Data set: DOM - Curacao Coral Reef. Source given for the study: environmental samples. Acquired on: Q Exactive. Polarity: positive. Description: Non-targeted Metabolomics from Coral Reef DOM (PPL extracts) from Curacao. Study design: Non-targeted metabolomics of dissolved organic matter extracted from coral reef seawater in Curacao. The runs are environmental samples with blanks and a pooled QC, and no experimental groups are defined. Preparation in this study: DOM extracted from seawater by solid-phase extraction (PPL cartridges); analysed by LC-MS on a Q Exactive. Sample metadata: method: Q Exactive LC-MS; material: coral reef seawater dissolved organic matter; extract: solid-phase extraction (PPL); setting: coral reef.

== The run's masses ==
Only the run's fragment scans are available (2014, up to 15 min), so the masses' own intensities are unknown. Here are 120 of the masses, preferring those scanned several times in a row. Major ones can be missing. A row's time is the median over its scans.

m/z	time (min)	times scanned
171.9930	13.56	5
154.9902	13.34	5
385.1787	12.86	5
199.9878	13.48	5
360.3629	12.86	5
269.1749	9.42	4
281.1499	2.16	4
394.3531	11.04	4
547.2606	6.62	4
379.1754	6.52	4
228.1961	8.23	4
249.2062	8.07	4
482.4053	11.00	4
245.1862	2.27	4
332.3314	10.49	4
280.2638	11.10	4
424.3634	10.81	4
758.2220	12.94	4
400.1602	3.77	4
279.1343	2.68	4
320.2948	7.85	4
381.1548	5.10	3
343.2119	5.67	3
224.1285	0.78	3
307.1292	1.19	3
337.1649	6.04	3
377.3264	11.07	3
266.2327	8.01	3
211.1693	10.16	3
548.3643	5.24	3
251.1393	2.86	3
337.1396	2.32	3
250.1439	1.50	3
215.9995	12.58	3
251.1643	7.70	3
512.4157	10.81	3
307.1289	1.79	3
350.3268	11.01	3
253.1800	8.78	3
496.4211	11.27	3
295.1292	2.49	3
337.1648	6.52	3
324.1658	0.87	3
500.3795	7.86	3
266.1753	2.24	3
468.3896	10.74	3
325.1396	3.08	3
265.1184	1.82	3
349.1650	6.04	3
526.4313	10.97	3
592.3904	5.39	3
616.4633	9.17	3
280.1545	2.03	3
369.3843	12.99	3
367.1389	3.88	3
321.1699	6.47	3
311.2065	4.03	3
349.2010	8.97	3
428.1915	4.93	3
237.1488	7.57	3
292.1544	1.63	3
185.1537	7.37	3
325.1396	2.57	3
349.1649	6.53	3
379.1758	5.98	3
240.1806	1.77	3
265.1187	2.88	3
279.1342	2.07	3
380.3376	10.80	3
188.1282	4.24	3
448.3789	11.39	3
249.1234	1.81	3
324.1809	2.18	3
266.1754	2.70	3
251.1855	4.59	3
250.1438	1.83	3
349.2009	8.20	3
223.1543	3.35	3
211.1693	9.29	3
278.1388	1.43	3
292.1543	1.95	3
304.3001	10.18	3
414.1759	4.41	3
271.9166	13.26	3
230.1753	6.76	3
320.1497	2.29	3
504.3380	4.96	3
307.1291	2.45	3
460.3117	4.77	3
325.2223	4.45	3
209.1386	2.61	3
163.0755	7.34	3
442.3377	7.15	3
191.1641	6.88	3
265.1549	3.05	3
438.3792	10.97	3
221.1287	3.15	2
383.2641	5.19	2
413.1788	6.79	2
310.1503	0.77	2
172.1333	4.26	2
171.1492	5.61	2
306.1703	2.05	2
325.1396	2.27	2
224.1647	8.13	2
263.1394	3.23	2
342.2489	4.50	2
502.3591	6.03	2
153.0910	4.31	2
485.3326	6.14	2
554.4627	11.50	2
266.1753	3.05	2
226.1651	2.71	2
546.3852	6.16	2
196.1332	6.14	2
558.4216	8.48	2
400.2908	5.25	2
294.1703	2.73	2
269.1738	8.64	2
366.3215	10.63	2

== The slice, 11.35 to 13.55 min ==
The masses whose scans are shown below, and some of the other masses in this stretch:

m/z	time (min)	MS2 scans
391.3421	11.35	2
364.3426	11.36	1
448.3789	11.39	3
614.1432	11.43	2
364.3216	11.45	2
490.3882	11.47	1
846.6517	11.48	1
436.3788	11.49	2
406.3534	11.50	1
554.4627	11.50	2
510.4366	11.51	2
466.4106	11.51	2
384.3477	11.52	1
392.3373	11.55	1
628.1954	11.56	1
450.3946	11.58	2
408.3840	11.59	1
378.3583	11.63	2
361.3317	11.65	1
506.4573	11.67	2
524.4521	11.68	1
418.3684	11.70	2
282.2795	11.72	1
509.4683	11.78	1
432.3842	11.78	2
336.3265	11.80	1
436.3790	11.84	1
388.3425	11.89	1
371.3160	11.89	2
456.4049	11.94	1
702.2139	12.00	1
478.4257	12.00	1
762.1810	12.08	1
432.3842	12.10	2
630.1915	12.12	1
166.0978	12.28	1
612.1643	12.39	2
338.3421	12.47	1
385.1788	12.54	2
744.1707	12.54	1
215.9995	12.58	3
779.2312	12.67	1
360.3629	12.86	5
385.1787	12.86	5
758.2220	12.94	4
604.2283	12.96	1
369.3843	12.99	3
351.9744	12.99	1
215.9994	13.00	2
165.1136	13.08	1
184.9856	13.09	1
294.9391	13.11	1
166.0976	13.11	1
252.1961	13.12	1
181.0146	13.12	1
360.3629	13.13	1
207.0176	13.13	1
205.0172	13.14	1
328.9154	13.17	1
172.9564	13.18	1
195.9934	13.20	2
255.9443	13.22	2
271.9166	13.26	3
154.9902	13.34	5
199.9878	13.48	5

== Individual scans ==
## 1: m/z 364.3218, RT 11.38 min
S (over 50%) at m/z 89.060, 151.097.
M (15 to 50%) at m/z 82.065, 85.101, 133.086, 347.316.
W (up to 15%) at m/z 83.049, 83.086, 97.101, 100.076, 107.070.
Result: The ion is C23H42NO2+. This scan alone may not settle the call. Estimated probability 0.96.
Peak assignments: 82.065 = C5H8N+; 83.049 = C5H7O+; 85.101 = C6H13+; 100.076 = C5H10NO+

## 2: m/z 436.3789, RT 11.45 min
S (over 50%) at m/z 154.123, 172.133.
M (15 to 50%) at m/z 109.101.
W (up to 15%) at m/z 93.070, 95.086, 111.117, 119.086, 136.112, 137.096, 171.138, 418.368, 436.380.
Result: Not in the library, but it fragments like FA 18:1 amide of gamma-aminobutyric acid offset by +68.0626 = +C5H8. Formula C27H49NO3, [M+H]+. The link is tentative.
Peak assignments: 93.070 = C7H9+; 95.086 = C7H11+; 109.101 = C8H13+; 137.096 = C9H13O+; 154.123 = C9H16NO+; 172.133 = C9H18NO2+; 436.380 = precursor

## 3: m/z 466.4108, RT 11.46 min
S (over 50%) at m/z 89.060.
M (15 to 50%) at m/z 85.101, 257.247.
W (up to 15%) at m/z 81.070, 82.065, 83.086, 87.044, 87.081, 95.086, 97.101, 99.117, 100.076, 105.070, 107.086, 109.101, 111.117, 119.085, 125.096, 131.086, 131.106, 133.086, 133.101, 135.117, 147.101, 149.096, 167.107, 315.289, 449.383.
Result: Ion C25H56NO6+, likely [M+NH4]+ of C25H52O6; structure open. Estimated probability 0.93. Likely class: Organooxygen compounds.
Structure candidates for C25H52O6 [M+NH4]+, most likely first: CCCCCCCCCCCCOCCOCCOCC(C)OCC(C)OCC(C)O (in silico) 0.11; CCCCCCCCCCCCOCC(C)OCC(C)OCC(C)OCCOCCO 0.06; not listed 0.83
Peak assignments: 81.070 = C6H9+; 83.086 = C6H11+; 85.101 = C6H13+; 87.044 = C4H7O2+; 95.086 = C7H11+; 97.101 = C7H13+; 99.117 = C7H15+; 107.086 = C8H11+; 111.117 = C8H15+; 131.106 = C7H15O2+; 133.101 = C10H13+; 147.101 = C7H15O3+; 149.096 = C10H13O+; 449.383 = C25H53O6+ loss of NH3

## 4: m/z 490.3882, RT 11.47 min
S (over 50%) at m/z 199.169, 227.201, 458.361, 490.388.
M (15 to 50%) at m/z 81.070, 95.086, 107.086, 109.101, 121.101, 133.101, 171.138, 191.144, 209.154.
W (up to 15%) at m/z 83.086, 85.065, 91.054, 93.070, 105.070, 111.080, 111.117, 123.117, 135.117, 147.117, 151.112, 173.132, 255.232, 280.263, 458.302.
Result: Losses from the precursor: CH4O to 458.361. Low-mass fragments fit 173.132 C13H17+, 171.138 C10H19O2+, 151.112 C10H15O+, 147.117 C11H15+, 135.117 C10H15+, 133.101 C10H13+, 123.117 C9H15+, 121.101 C9H13+, 111.117 C8H15+, 111.080 C7H11O+, 109.101 C8H13+, 107.086 C8H11+, 105.070 C8H9+, 95.086 C7H11+, 93.070 C7H9+, 91.054 C7H7+, 85.065 C5H9O+, 83.086 C6H11+, 81.070 C6H9+.

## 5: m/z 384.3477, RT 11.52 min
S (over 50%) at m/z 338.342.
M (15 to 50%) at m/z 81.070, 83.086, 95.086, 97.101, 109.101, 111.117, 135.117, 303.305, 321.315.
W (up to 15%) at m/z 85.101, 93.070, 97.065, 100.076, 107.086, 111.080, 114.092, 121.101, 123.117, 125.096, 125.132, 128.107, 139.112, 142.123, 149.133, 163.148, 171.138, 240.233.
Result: Ion C23H46NO3+, likely [M+H]+ of C23H45NO3; structure open. Estimated probability 0.98.
Structure candidates for C23H45NO3 [M+H]+, most likely first: 23-amino-23-oxotricosanoic acid, NC(=O)CCCCCCCCCCCCCCCCCCCCCC(=O)O 0.14; not listed 0.86
Peak assignments: 81.070 = C6H9+; 83.086 = C6H11+; 85.101 = C6H13+; 93.070 = C7H9+; 95.086 = C7H11+; 97.065 = C6H9O+; 97.101 = C7H13+; 100.076 = C5H10NO+; 107.086 = C8H11+; 109.101 = C8H13+; 111.080 = C7H11O+; 111.117 = C8H15+; 114.092 = C6H12NO+; 121.101 = C9H13+; 123.117 = C9H15+; 125.096 = C8H13O+; 125.132 = C9H17+; 128.107 = C7H14NO+; 135.117 = C10H15+; 139.112 = C9H15O+; 142.123 = C8H16NO+; 149.133 = C11H17+; 163.148 = C12H19+; 171.138 = C10H19O2+; 240.233 = C15H30NO+ loss of C8H16O2; 303.305 = C22H39+; 321.315 = C22H41O+ loss of CH5NO2; 338.342 = C22H44NO+ loss of CH2O2

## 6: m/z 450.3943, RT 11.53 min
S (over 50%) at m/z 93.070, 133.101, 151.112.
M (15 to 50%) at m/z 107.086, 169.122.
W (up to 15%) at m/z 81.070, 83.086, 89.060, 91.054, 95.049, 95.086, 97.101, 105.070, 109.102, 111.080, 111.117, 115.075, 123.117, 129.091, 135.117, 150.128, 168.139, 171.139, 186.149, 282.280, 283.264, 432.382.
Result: The ion is C28H52NO3+. Estimated probability 0.99.
Peak assignments: 81.070 = C6H9+; 83.086 = C6H11+; 91.054 = C7H7+; 93.070 = C7H9+; 95.086 = C7H11+; 105.070 = C8H9+; 107.086 = C8H11+; 109.102 = C8H13+; 111.080 = C7H11O+; 115.075 = C6H11O2+; 123.117 = C9H15+; 129.091 = C7H13O2+; 133.101 = C10H13+; 151.112 = C10H15O+; 168.139 = C10H18NO+; 169.122 = C10H17O2+; 171.139 = C10H19O2+; 186.149 = C10H20NO2+; 282.280 = C18H36NO+ loss of C10H16O2

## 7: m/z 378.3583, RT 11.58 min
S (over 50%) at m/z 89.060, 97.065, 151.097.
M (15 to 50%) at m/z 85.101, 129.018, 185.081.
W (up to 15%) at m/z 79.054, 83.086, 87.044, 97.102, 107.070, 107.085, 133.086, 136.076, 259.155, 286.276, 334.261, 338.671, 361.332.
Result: Ion C21H48NO4+, likely [M+NH4]+ of C21H44O4; structure open. Estimated probability 0.94. Likely class: Organooxygen compounds.
Structure candidates for C21H44O4 [M+NH4]+, most likely first: 2-[2-(2-pentadecoxyethoxy)ethoxy]ethanol, CCCCCCCCCCCCCCCOCCOCCOCCO 0.46; not listed 0.54
Peak assignments: 85.101 = C6H13+; 87.044 = C4H7O2+; 97.065 = C6H9O+; 107.070 = C4H11O3+; 151.097 = C6H15O4+

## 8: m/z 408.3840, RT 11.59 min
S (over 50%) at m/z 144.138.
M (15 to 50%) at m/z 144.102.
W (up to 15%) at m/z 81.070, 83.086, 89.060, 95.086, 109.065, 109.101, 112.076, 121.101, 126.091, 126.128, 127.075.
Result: Ion formula probably C26H50NO2+. Estimated probability 0.80.
Peak assignments: 109.101 = C8H13+; 112.076 = C6H10NO+; 126.128 = C8H16N+; 144.102 = C7H14NO2+; 144.138 = C8H18NO+

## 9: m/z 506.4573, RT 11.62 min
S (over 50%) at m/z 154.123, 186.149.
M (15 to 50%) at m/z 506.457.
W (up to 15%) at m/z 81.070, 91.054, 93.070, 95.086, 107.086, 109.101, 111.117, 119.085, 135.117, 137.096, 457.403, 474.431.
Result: The ion is C32H60NO3+. Estimated probability 0.99.
Peak assignments: 95.086 = C7H11+; 109.101 = C8H13+; 119.085 = C9H11+; 137.096 = C9H13O+; 154.123 = C9H16NO+; 186.149 = C10H20NO2+; 474.431 = C31H56NO2+ loss of CH4O; 506.457 = precursor

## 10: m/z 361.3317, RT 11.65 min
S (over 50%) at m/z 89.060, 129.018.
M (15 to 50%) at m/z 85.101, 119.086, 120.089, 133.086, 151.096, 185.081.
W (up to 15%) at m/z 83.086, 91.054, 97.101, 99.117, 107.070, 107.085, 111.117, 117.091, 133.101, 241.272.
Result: Comes out with scan 7, and together they fit one molecule, C21H44O4, as [M+NH4]+ there and [M+H]+ here. Tentatively 2-[2-(2-pentadecoxyethoxy)ethoxy]ethanol, CCCCCCCCCCCCCCCOCCOCCOCCO or a related isomer (C21H44O4, [M+H]+). Estimated probability 0.70. Likely class: Organooxygen compounds.
Peak assignments: 85.101 = C6H13+; 97.101 = C7H13+; 107.070 = C4H11O3+; 119.086 = C9H11+; 151.096 = C6H15O4+

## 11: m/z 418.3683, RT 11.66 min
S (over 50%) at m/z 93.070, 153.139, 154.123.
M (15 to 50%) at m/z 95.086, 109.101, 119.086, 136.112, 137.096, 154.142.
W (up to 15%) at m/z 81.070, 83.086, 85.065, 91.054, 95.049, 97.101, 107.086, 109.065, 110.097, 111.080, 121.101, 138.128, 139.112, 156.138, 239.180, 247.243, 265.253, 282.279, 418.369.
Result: Ion formula probably C27H48NO2+. Estimated probability 0.88.
Peak assignments: 81.070 = C6H9+; 83.086 = C6H11+; 85.065 = C5H9O+; 91.054 = C7H7+; 93.070 = C7H9+; 95.086 = C7H11+; 97.101 = C7H13+; 107.086 = C8H11+; 109.101 = C8H13+; 110.097 = C7H12N+; 111.080 = C7H11O+; 119.086 = C9H11+; 121.101 = C9H13+; 136.112 = C9H14N+; 137.096 = C9H13O+; 138.128 = C9H16N+; 139.112 = C9H15O+; 154.123 = C9H16NO+; 156.138 = C9H18NO+; 247.243 = C18H31+ loss of C9H17NO2; 282.279 = C18H36NO+ loss of C9H12O; 418.369 = precursor

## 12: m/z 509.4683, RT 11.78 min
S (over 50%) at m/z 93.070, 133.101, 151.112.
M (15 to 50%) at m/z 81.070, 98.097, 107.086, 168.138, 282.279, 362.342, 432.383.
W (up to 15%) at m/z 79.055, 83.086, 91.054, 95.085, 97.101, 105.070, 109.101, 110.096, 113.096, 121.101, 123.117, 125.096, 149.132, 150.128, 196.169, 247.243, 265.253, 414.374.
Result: Formula candidates: C31H61N2O3+ 0.85. Top candidate: [M+H]+ of C31H60N2O3. If C31H61N2O3+: fragments: 432.383 C28H50NO2+, 362.342 C24H44NO+, 282.279 C18H36NO+, 265.253 C18H33O+, 196.169 C12H22NO+, 168.138 C10H18NO+, 151.112 C10H15O+, 150.128 C10H16N+, 133.101 C10H13+, 125.096 C8H13O+, 110.096 C7H12N+, 109.101 C8H13+, 107.086 C8H11+, 105.070 C8H9+, 98.097 C6H12N+, 95.085 C7H11+, 93.070 C7H9+, 91.054 C7H7+, 81.070 C6H9+.

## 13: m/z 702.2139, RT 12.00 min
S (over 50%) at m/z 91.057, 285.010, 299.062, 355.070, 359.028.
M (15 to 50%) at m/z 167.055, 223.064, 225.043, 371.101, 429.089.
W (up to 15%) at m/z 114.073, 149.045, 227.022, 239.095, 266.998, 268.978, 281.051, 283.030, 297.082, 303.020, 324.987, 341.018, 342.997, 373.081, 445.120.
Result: Reads as siloxane background ion. Estimated probability 0.95.

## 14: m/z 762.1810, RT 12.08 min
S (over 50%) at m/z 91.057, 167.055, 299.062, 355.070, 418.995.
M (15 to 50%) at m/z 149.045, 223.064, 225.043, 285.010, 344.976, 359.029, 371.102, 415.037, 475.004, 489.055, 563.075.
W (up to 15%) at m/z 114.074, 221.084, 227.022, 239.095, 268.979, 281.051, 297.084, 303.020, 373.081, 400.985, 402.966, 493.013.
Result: Reads as siloxane background ion. Estimated probability 0.95.

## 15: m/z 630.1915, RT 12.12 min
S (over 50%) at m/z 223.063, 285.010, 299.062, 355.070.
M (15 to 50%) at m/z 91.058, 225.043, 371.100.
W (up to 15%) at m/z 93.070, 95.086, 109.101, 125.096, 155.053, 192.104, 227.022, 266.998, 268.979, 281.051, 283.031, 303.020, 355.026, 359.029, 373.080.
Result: Reads as siloxane background ion. Estimated probability 0.95.

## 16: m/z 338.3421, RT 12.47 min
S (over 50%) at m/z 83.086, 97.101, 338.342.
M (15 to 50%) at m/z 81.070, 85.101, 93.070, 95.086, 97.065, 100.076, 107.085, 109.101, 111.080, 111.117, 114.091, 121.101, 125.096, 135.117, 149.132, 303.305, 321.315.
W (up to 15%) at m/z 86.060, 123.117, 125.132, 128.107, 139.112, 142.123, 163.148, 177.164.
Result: Ion C22H44NO+, likely [M+H]+ of C22H43NO; structure open. Estimated probability 0.98. Likely class: Fatty Acyls.
Peak assignments: 81.070 = C6H9+; 83.086 = C6H11+; 85.101 = C6H13+; 86.060 = C4H8NO+; 93.070 = C7H9+; 95.086 = C7H11+; 97.065 = C6H9O+; 97.101 = C7H13+; 100.076 = C5H10NO+; 107.085 = C8H11+; 109.101 = C8H13+; 111.080 = C7H11O+; 111.117 = C8H15+; 114.091 = C6H12NO+; 121.101 = C9H13+; 123.117 = C9H15+; 125.096 = C8H13O+; 125.132 = C9H17+; 128.107 = C7H14NO+; 135.117 = C10H15+; 139.112 = C9H15O+ loss of C13H29N; 142.123 = C8H16NO+ loss of C14H28; 149.132 = C11H17+; 163.148 = C12H19+; 177.164 = C13H21+; 303.305 = C22H39+ loss of H2O + NH3; 321.315 = C22H41O+ loss of NH3; 338.342 = precursor

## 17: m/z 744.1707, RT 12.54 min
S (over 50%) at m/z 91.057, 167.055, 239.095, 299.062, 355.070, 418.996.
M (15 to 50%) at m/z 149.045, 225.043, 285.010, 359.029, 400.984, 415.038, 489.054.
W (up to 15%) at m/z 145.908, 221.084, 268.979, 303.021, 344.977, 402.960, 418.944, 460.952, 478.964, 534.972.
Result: Reads as siloxane background ion. Estimated probability 0.95.

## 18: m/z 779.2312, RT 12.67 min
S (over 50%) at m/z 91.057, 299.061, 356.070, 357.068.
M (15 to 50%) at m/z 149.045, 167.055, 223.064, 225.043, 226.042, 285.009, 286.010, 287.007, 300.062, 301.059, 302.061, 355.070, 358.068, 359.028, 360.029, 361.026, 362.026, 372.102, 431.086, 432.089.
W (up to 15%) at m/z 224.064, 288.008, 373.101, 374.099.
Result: No annotation.

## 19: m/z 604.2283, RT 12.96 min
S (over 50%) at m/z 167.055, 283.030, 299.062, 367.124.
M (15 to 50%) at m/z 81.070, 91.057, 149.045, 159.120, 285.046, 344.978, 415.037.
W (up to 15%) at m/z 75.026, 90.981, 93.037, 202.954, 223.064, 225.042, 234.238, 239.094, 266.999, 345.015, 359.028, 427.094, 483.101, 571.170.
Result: Reads as siloxane background ion. Estimated probability 0.95.

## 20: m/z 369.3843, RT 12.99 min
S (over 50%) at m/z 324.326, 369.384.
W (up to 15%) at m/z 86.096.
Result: Likely Stearamidopropyl dimethylamine, CCCCCCCCCCCCCCCCCC(=O)NCCCN(C)C or a close isomer (C23H48N2O, [M+H]+). Estimated probability 0.81.
Peak assignments: 324.326 = C21H42NO+ loss of C2H7N; 369.384 = precursor

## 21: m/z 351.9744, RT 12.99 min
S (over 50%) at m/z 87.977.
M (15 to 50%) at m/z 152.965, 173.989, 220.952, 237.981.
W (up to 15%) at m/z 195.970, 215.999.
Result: Reads as inorganic or metal-containing ion. Estimated probability 0.80.

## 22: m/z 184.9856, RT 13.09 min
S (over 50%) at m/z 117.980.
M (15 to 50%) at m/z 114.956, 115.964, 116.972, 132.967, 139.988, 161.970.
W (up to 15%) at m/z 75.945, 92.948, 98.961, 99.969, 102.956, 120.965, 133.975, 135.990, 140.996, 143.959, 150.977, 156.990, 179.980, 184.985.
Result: Reads as inorganic or metal-containing ion. Estimated probability 0.80.

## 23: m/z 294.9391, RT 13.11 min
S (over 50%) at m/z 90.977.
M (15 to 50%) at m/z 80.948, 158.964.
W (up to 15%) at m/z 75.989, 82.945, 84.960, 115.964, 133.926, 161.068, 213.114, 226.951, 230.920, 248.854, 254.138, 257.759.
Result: Reads as salt cluster ion. Estimated probability 0.80.

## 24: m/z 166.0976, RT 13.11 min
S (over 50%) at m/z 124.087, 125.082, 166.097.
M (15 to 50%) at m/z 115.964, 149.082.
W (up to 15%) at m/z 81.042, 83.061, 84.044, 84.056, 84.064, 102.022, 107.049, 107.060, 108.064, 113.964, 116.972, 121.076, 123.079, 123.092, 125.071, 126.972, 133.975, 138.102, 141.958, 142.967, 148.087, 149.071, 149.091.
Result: Ion C8H12N3O+, likely [M+H]+ of C8H11N3O; structure open.

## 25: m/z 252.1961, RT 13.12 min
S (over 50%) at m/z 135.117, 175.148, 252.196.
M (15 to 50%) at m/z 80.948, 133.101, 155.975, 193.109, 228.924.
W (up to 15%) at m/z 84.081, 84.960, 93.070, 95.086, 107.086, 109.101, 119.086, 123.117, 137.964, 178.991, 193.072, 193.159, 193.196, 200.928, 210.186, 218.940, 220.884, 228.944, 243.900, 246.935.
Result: Ion formula probably C15H26NO2+. Estimated probability 0.87.
Peak assignments: 84.081 = C5H10N+ loss of C10H16O2; 93.070 = C7H9+ loss of C8H17NO2; 95.086 = C7H11+ loss of C8H15NO2; 107.086 = C8H11+ loss of C7H15NO2; 109.101 = C8H13+ loss of C7H13NO2; 119.086 = C9H11+ loss of C6H15NO2; 123.117 = C9H15+ loss of C6H11NO2; 133.101 = C10H13+ loss of C5H13NO2; 135.117 = C10H15+ loss of C5H11NO2; 175.148 = C13H19+ loss of C2H7NO2; 193.159 = C13H21O+ loss of C2H5NO; 193.196 = C14H25+ loss of CHNO2; 210.186 = C13H24NO+ loss of C2H2O; 252.196 = precursor

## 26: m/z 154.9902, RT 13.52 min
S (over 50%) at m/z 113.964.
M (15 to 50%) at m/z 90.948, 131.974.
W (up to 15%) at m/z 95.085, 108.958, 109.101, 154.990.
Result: Probably not a sample metabolite as such: iron adduct ion, FeC4H7N2O+. Estimated probability 0.92.

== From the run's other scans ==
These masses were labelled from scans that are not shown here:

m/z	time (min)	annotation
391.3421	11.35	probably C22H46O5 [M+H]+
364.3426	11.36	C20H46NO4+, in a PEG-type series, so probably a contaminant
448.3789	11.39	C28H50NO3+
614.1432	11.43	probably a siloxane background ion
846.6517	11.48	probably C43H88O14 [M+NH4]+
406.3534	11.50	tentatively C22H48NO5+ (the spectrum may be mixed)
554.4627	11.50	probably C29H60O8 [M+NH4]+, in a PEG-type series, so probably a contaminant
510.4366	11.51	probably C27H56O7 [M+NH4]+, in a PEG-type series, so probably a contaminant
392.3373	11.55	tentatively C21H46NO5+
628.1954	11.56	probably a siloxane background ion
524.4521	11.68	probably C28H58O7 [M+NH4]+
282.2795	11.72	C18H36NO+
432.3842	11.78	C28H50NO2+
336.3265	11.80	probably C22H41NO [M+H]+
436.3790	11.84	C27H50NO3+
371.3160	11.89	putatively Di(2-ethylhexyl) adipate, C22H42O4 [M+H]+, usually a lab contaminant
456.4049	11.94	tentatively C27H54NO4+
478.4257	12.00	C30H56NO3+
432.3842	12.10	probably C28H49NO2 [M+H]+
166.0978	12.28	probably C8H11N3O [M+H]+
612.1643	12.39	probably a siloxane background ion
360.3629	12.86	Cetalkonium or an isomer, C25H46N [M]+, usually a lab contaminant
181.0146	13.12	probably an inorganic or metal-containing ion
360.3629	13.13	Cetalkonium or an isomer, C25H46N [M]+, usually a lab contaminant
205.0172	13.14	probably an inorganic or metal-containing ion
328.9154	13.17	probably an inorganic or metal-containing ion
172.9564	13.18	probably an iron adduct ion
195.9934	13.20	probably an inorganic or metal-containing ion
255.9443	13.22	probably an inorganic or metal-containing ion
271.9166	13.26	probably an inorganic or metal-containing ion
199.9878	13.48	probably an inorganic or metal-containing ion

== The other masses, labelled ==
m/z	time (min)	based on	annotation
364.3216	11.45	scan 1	probably C23H42NO2+
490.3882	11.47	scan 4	unknown
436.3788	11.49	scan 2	probably C27H49NO3 [M+H]+
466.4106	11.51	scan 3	probably C25H52O6 [M+NH4]+, in a PEG-type series, so probably a contaminant
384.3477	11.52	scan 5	probably C23H45NO3 [M+H]+
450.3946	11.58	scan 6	C28H52NO3+
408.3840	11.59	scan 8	tentatively C26H50NO2+
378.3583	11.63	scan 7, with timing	probably [M+NH4]+ of the molecule that gives 361.3317 (tentatively 2-[2-(2-pentadecoxyethoxy)ethoxy]ethanol or an isomer), usually a lab contaminant
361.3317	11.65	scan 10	tentatively 2-[2-(2-pentadecoxyethoxy)ethoxy]ethanol or an isomer, C21H44O4 [M+H]+, usually a lab contaminant
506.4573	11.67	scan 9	C32H60NO3+
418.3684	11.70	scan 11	tentatively C27H48NO2+
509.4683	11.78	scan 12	unknown
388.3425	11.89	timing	probably [M+NH4]+ of the molecule that gives 371.3160 (putatively Di(2-ethylhexyl) adipate), usually a lab contaminant
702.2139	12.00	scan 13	probably a siloxane background ion
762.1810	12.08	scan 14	probably a siloxane background ion
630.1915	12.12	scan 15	probably a siloxane background ion
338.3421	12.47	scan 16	probably C22H43NO [M+H]+
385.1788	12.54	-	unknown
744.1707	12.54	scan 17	probably a siloxane background ion
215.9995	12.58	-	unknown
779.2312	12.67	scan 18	unknown
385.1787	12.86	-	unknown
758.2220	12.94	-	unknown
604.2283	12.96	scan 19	probably a siloxane background ion
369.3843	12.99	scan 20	likely Stearamidopropyl dimethylamine or an isomer, C23H48N2O [M+H]+, usually a lab contaminant
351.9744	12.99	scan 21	probably an inorganic or metal-containing ion
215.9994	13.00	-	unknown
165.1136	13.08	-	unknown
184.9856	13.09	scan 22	probably an inorganic or metal-containing ion
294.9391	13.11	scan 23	probably a salt cluster ion
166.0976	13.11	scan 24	probably C8H11N3O [M+H]+
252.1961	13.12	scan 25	tentatively C15H26NO2+
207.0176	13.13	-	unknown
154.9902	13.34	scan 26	probably an iron adduct ion

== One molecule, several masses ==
- At 11.65 min, 2 masses probably come from one molecule, tentatively 2-[2-(2-pentadecoxyethoxy)ethoxy]ethanol or an isomer (C21H44O4), usually a lab contaminant: 361.3317 [M+H]+ and 378.3583 [M+NH4]+.
- At 11.89 min, 2 masses probably come from one molecule, putatively Di(2-ethylhexyl) adipate (C22H42O4), usually a lab contaminant: 371.3160 [M+H]+ and 388.3425 [M+NH4]+.